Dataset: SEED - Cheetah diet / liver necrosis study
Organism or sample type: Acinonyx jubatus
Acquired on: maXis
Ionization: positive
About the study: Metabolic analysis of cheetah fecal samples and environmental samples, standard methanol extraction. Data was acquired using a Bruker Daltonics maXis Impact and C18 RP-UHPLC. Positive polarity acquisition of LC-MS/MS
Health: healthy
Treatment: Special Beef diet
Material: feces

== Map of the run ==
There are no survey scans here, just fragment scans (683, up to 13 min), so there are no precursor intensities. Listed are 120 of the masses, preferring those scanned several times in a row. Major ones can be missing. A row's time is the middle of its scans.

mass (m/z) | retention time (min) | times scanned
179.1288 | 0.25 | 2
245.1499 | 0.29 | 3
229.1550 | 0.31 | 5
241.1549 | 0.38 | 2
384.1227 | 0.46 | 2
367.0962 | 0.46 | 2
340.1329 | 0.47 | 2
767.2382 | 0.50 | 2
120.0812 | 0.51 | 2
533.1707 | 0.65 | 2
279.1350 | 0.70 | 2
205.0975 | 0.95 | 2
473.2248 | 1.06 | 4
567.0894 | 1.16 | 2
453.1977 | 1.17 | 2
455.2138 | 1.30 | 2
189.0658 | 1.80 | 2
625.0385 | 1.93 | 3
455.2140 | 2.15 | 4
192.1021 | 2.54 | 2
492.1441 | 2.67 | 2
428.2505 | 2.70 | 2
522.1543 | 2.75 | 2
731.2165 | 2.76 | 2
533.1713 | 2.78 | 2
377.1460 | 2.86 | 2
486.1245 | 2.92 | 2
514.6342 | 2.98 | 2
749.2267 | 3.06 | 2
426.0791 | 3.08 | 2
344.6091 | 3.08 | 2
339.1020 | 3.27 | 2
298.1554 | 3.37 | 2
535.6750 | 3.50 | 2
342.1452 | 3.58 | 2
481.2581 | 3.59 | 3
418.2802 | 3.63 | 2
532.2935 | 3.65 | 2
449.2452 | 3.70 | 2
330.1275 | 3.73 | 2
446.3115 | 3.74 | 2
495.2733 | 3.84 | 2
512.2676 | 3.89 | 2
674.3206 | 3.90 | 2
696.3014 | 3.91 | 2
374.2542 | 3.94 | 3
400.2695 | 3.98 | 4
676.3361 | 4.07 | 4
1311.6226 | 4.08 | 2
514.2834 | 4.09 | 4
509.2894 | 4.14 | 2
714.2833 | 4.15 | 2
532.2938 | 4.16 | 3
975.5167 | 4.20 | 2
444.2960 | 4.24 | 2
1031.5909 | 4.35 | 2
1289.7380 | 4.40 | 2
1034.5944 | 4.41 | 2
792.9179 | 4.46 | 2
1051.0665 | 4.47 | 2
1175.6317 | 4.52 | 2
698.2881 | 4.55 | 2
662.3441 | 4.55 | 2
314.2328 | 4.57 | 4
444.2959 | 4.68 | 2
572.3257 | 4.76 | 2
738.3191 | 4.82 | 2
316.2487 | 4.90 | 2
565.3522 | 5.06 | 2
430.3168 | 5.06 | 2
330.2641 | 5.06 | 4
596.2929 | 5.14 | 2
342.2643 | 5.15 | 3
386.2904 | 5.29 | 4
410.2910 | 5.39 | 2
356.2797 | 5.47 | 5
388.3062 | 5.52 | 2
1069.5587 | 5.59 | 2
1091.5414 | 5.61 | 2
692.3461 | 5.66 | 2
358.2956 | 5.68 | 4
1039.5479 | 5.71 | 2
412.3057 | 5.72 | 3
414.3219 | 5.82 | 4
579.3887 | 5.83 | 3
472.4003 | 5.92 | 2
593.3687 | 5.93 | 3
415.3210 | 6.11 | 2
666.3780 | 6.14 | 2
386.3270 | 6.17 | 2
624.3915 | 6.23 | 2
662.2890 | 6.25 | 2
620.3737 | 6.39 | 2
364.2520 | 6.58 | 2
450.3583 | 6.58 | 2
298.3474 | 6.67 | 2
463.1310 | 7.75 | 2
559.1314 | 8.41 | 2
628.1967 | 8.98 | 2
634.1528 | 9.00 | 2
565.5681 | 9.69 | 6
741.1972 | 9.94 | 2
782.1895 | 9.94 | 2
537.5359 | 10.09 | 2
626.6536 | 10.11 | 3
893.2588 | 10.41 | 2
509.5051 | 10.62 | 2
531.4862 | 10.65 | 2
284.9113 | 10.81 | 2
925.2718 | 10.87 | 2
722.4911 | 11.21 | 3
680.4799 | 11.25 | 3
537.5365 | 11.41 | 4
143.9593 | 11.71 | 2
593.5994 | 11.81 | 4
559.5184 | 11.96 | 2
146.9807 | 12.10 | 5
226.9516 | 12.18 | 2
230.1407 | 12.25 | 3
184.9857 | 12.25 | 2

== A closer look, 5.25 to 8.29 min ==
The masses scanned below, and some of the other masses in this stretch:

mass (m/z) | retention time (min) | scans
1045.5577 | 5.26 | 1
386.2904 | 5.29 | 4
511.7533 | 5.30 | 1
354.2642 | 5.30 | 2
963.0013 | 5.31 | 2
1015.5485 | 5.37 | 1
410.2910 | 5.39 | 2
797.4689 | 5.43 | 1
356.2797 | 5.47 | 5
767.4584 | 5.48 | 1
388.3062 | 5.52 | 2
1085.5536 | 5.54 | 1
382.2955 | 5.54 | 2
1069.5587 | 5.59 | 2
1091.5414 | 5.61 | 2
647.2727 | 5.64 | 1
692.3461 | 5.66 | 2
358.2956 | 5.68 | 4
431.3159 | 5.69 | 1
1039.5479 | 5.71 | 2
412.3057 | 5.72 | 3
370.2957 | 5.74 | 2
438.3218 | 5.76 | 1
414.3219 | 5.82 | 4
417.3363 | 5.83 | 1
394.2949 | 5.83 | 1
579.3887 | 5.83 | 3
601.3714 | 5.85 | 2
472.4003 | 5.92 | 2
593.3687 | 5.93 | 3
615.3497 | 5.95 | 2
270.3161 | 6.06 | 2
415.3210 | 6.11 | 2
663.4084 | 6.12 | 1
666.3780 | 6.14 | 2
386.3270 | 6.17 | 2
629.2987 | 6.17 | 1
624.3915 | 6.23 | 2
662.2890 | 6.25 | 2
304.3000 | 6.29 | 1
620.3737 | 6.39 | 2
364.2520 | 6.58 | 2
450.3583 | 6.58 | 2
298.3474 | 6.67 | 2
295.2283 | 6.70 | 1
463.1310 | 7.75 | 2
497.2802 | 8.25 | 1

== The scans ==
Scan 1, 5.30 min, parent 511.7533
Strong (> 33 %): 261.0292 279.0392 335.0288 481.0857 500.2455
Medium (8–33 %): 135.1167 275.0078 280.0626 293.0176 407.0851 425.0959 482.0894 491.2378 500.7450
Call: Small ions: 135.1167 C10H15+.

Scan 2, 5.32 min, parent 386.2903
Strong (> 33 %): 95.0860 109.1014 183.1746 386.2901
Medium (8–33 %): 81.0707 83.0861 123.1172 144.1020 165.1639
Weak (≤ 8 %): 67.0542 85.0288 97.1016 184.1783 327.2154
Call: Ion C21H40NO5+, likely [M+H]+ of C21H39NO5; structure open. Estimated probability 0.85.
Annotated peaks: 67.0542: C5H7+; 81.0707: C6H9+; 83.0861: C6H11+; 85.0288: C4H5O2+; 95.0860: C7H11+; 97.1016: C7H13+; 109.1014: C8H13+; 123.1172: C9H15+; 144.1020: C7H14NO2+; 165.1639: C12H21+; 183.1746: C12H23O+; 386.2901: C21H40NO5+ precursor

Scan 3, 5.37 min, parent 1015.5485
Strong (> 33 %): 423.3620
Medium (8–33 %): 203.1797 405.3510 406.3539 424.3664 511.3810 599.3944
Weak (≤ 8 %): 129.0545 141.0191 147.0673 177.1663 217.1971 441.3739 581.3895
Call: Ion C51H83O20+, likely [M+H]+ of C51H82O20; structure open. Estimated probability 0.89.
Annotated peaks: 129.0545: C6H9O3+; 141.0191: C6H5O4+; 203.1797: C15H23+; 405.3510: C30H45+; 423.3620: C30H47O+; 441.3739: C30H49O2+; 511.3810: C33H51O4+; 581.3895: C29H57O11+; 599.3944: C36H55O7+

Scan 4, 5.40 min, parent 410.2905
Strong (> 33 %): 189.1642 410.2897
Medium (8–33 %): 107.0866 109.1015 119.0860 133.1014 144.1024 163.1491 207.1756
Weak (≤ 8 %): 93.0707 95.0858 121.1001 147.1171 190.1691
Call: Ion C23H40NO5+, likely [M+H]+ of C23H39NO5; structure open. Estimated probability 0.83.
Annotated peaks: 93.0707: C7H9+; 95.0858: C7H11+; 107.0866: C8H11+; 109.1015: C8H13+; 119.0860: C9H11+; 133.1014: C10H13+; 144.1024: C7H14NO2+; 147.1171: C11H15+; 163.1491: C12H19+; 189.1642: C14H21+; 207.1756: C14H23O+; 410.2897: C23H40NO5+ precursor

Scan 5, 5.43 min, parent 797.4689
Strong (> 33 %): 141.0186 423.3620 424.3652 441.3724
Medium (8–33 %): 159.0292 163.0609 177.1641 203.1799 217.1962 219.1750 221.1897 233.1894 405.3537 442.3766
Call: Tentatively Soyasaponin III, CC1(C)CC(O)C2(C)CCC3(C)C(=CCC4C5(C)CCC(OC6OC(C(=O)O)C(O)C(O)C6OC6OC(CO)C(O)C(O)C6O)C(C)(CO)C5CCC43C)C2C1 or a related isomer (C42H68O14, [M+H]+). Estimated probability 0.69. Class: Prenol lipids.
Annotated peaks: 141.0186: C6H5O4+; 159.0292: C6H7O5+; 163.0609: C6H11O5+; 177.1641: C13H21+; 203.1799: C15H23+; 217.1962: C16H25+; 219.1750: C15H23O+; 221.1897: C15H25O+; 233.1894: C16H25O+; 405.3537: C30H45+; 423.3620: C30H47O+; 441.3724: C30H49O2+

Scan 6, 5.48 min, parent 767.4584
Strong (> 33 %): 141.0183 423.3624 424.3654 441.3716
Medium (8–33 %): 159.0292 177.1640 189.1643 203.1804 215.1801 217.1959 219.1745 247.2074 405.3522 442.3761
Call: Likely Soyasaponin IV, CC1(C)CC(O)C2(C)CCC3(C)C(=CCC4C5(C)CCC(OC6OC(C(=O)O)C(O)C(O)C6OC6OCC(O)C(O)C6O)C(C)(CO)C5CCC43C)C2C1 or a close isomer (C41H66O13, [M+H]+). Estimated probability 0.84.
Chance of each structure for C41H66O13 [M+H]+: Soyasaponin IV, CC1(C)CC(O)C2(C)CCC3(C)C(=CCC4C5(C)CCC(OC6OC(C(=O)O)C(O)C(O)C6OC6OCC(O)C(O)C6O)C(C)(CO)C5CCC43C)C2C1, p=31%; CC1(C)CC(O)C2(C)CCC3(C)C(=CCC4C5(C)CCC(OC6OC(C(=O)O)C(O)C(O)C6OC6OC(CO)C(O)C6O)C(C)(CO)C5CCC43C)C2C1, p=5%; something else, p=64%
Annotated peaks: 141.0183: C6H5O4+; 159.0292: C6H7O5+; 177.1640: C13H21+; 189.1643: C14H21+; 203.1804: C15H23+; 215.1801: C16H23+; 217.1959: C16H25+; 219.1745: C15H23O+; 247.2074: C17H27O+; 405.3522: C30H45+; 423.3624: C30H47O+; 441.3716: C30H49O2+

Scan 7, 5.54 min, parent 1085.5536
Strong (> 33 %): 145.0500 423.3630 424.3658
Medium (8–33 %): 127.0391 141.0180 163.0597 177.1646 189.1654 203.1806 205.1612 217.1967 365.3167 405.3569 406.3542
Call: Tentatively CC1=C(O)C(=O)CC(OC2CC(C)(C)CC3C4=CCC5C6(C)CCC(OC7OC(C(=O)O)C(O)C(O)C7OC7OC(CO)C(O)C(O)C7OC7OC(CO)C(O)C(O)C7O)C(C)(CO)C6CCC5(C)C4(C)CCC23C)O1 or a related isomer (C54H84O22, [M+H]+). Estimated probability 0.69. Class: Prenol lipids.
Annotated peaks: 127.0391: C6H7O3+; 141.0180: C6H5O4+; 145.0500: C6H9O4+; 163.0597: C6H11O5+; 177.1646: C13H21+; 203.1806: C15H23+; 217.1967: C16H25+; 405.3569: C23H49O5+; 423.3630: C30H47O+

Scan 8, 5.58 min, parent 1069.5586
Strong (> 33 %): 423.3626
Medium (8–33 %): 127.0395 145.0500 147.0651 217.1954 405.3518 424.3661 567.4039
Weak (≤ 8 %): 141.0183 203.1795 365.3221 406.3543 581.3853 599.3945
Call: Likely Soyasaponin bg, CC1=C(O)C(=O)CC(OC2CC(C)(C)CC3C4=CCC5C6(C)CCC(OC7OC(C(=O)O)C(O)C(O)C7OC7OC(CO)C(O)C(O)C7OC7OC(C)C(O)C(O)C7O)C(C)(CO)C6CCC5(C)C4(C)CCC23C)O1 or a close isomer (C54H84O21, [M+H]+). Estimated probability 0.72.
Annotated peaks: 127.0395: C6H7O3+; 141.0183: C6H5O4+; 145.0500: C6H9O4+; 147.0651: C6H11O4+; 203.1795: C15H23+; 217.1954: C16H25+; 365.3221: C27H41+; 405.3518: C30H45+; 423.3626: C30H47O+; 599.3945: C36H55O7+

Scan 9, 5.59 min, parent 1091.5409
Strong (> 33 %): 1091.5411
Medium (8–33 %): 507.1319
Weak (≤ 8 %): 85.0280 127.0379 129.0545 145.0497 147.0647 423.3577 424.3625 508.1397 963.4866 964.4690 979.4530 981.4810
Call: Elutes with scan 8, and together they fit one molecule, C54H84O21, as [M+H]+ there and [M+Na]+ here. Tentatively Soyasaponin bg, CC1=C(O)C(=O)CC(OC2CC(C)(C)CC3C4=CCC5C6(C)CCC(OC7OC(C(=O)O)C(O)C(O)C7OC7OC(CO)C(O)C(O)C7OC7OC(C)C(O)C(O)C7O)C(C)(CO)C6CCC5(C)C4(C)CCC23C)O1 or a related isomer (C54H84O21, [M+Na]+). Estimated probability 0.68. Class: Prenol lipids. A better scan would help confirm this.
Annotated peaks: 85.0280: C4H5O2+; 129.0545: C6H9O3+; 145.0497: C6H9O4+; 147.0647: C6H11O4+; 963.4866: C46H75O21+; 1091.5411: C54H84NaO21+ precursor

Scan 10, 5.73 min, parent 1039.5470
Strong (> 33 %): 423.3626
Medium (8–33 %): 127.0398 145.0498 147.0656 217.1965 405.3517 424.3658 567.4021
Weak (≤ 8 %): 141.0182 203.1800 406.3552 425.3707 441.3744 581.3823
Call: Likely 3-Rha(1-2)Ara(1-2)GluA-22-DDMP Soyasaponenol B (NMR), CC1=C(O)C(=O)CC(OC2CC(C)(C)CC3C4=CCC5C6(C)CCC(OC7OC(C(=O)O)C(O)C(O)C7OC7OCC(O)C(O)C7OC7OC(C)C(O)C(O)C7O)C(C)(CO)C6CCC5(C)C4(C)CCC23C)O1 or a close isomer (C53H82O20, [M+H]+). Estimated probability 0.80. Class: Organooxygen compounds.
Annotated peaks: 127.0398: C6H7O3+; 141.0182: C6H5O4+; 145.0498: C6H9O4+; 147.0656: C6H11O4+; 203.1800: C15H23+; 217.1965: C16H25+; 405.3517: C30H45+; 423.3626: C30H47O+; 441.3744: C30H49O2+; 581.3823: C36H53O6+

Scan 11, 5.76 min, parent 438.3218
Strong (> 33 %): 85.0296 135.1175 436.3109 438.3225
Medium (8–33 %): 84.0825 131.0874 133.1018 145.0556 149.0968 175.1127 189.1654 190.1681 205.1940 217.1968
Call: Ion formula probably C25H44NO5+. A better scan would help confirm this.

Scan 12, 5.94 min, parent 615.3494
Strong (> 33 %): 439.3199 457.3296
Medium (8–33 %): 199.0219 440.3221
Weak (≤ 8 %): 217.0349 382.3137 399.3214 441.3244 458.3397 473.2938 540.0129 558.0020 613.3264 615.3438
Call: Ion C33H52NaO9+, likely [M+Na]+ of C33H52O9; structure open. Estimated probability 0.84. Class: Steroids and steroid derivatives.
Chance of each structure for C33H52O9 [M+Na]+: C=C1CCC(O)CC1=CC=C1CCCC2(C)C1CCC2C(C)CCC(OC1OC(C(=O)O)C(O)C(O)C1O)C(C)(C)O, p=18%; something else, p=82%
Annotated peaks: 199.0219: C6H8NaO6+; 217.0349: C8H9O7+; 439.3199: C27H44NaO3+; 457.3296: C27H46NaO4+

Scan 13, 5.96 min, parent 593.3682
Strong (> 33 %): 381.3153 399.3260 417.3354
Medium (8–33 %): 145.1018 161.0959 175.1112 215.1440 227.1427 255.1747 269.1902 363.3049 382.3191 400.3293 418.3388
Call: Comes out with scan 12, and together they fit one molecule, C33H52O9, as [M+Na]+ there and [M+H]+ here. That would make the ion C33H53O9+.
Annotated peaks: 145.1018: C11H13+; 161.0959: C11H13O+; 175.1112: C12H15O+; 215.1440: C15H19O+; 227.1427: C16H19O+; 255.1747: C18H23O+; 269.1902: C19H25O+; 363.3049: C27H39+; 381.3153: C27H41O+; 399.3260: C27H43O2+; 417.3354: C27H45O3+

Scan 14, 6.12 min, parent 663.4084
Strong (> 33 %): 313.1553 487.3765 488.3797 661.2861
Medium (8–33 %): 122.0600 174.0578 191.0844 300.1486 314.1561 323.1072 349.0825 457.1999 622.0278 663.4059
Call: Ion C35H60NaO10+, likely [M+Na]+ of C35H60O10; structure open. Estimated probability 0.77. Class: Steroids and steroid derivatives. A better scan would help confirm this.
Annotated peaks: 487.3765: C29H52NaO4+; 663.4059: C35H60NaO10+ precursor

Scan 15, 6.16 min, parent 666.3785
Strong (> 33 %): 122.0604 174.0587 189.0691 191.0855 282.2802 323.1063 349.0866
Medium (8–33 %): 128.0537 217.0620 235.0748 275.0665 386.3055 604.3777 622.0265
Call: Ion formula probably C34H56N3O8S+. Estimated probability 0.65.
Annotated peaks: 122.0604: C7H8NO+; 128.0537: C6H10NS+; 174.0587: C7H12NO2S+; 189.0691: C7H13N2O2S+; 217.0620: C11H9N2O3+; 275.0665: C13H11N2O5+; 282.2802: C18H36NO+; 386.3055: C25H40NO2+; 604.3777: C33H54N3O5S+ (CH2O3 lost)

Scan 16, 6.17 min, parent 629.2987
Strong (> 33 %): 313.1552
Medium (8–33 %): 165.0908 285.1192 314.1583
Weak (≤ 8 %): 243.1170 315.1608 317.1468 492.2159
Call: Ion formula probably C35H41N4O7+. Estimated probability 0.69. Class: Tetrapyrroles and derivatives.
Annotated peaks: 165.0908: C10H13O2+; 243.1170: C19H15+; 285.1192: C11H17N4O5+; 313.1552: C18H21N2O3+; 317.1468: C12H21N4O6+

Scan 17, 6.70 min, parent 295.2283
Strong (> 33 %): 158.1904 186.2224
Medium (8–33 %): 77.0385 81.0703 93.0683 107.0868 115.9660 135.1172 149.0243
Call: Ion formula probably C18H31O3+. A better scan would help confirm this. Some main peaks are unassigned, so the spectrum may be mixed.

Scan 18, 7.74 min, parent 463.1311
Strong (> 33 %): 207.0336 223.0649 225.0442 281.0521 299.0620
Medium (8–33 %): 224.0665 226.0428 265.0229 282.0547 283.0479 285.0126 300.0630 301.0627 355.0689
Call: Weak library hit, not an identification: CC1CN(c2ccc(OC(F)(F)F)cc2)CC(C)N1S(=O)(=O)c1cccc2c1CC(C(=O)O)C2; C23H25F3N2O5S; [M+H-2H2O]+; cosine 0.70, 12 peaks.

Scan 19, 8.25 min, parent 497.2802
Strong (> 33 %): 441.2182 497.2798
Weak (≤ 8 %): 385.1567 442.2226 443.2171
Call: Tentatively bis(2,4-ditert-butylphenyl) hydrogen phosphate, CC(C)(C)c1ccc(OP(=O)(O)Oc2ccc(C(C)(C)C)cc2C(C)(C)C)c(C(C)(C)C)c1 (C28H43O4P, [M+Na]+). Another ion of the same compound would help confirm this. Estimated probability 0.51.
Annotated peaks: 385.1567: C20H27NaO4P+; 441.2182: C24H35NaO4P+ (C4H8 lost); 497.2798: C28H43NaO4P+ precursor

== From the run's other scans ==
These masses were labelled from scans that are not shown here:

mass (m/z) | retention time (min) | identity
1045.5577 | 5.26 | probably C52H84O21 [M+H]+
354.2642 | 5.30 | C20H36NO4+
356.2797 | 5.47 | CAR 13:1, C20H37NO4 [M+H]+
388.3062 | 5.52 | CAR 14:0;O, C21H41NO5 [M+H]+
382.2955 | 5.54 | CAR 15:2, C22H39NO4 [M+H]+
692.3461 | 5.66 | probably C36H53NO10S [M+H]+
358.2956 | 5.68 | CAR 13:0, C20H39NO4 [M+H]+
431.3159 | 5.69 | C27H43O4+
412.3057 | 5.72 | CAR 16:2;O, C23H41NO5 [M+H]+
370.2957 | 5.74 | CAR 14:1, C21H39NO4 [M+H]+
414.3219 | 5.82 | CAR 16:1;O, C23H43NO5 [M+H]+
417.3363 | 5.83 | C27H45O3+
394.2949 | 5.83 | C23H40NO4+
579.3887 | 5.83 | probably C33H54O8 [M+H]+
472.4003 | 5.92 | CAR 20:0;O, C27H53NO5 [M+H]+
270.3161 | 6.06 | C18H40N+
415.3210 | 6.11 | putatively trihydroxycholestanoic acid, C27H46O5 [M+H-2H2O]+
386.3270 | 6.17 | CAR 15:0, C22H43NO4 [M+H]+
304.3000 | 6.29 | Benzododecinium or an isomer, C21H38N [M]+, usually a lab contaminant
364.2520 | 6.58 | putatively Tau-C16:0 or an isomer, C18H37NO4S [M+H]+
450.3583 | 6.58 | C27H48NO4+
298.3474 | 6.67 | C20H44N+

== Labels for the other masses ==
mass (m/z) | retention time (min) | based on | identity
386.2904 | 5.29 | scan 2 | probably C21H39NO5 [M+H]+
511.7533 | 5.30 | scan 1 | unlabelled
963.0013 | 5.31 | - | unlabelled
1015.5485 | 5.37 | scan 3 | probably C51H82O20 [M+H]+
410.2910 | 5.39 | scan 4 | probably C23H39NO5 [M+H]+
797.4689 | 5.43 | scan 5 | tentatively Soyasaponin III or an isomer, C42H68O14 [M+H]+
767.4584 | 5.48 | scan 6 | likely Soyasaponin IV or an isomer, C41H66O13 [M+H]+
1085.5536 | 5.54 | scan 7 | tentatively CC1=C(O)C(=O)CC(OC2CC(C)(C)CC3C4=CCC5C6(C)CCC(OC7OC(C(=O)O)C(O)C(O)C7OC7OC(CO)C(O)C(O)C7OC7OC(CO)C(O)C(O)C7O)C(C)(CO)C6CCC5(C)C4(C)CCC23C)O1 or an isomer, C54H84O22 [M+H]+
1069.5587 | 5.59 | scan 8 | likely Soyasaponin bg or an isomer, C54H84O21 [M+H]+
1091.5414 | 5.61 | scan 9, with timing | probably [M+Na]+ of the molecule that gives 1069.5587 (likely Soyasaponin bg or an isomer)
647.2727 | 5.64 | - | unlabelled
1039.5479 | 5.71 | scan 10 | likely 3-Rha(1-2)Ara(1-2)GluA-22-DDMP Soyasaponenol B (NMR) or an isomer, C53H82O20 [M+H]+
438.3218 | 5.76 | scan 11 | tentatively C25H44NO5+
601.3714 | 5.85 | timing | probably [M+Na]+ of the molecule that gives 579.3887 (C33H54O8)
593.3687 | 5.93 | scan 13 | probably C33H52O9 [M+H]+
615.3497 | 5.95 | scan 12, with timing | probably [M+Na]+ of the molecule that gives 593.3687 (C33H52O9)
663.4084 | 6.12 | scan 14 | probably C35H60O10 [M+Na]+
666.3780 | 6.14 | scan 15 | tentatively C34H56N3O8S+
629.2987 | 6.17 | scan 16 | tentatively C35H41N4O7+
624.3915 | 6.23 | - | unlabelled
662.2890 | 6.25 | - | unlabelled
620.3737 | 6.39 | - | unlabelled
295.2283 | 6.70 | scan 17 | tentatively C18H31O3+ (the spectrum may be mixed)
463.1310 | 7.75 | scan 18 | unlabelled
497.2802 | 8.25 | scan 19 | tentatively bis(2,4-ditert-butylphenyl) hydrogen phosphate, C28H43O4P [M+Na]+, usually a lab contaminant

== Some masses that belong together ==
- At 5.59 min, 2 masses probably come from one molecule, likely Soyasaponin bg or an isomer (C54H84O21): 1069.5587 [M+H]+ and 1091.5414 [M+Na]+.
- At 5.83 min, 2 masses probably come from one molecule, C33H54O8: 579.3887 [M+H]+ and 601.3714 [M+Na]+.
- At 5.93 min, 2 masses probably come from one molecule, C33H52O9: 593.3687 [M+H]+ and 615.3497 [M+Na]+.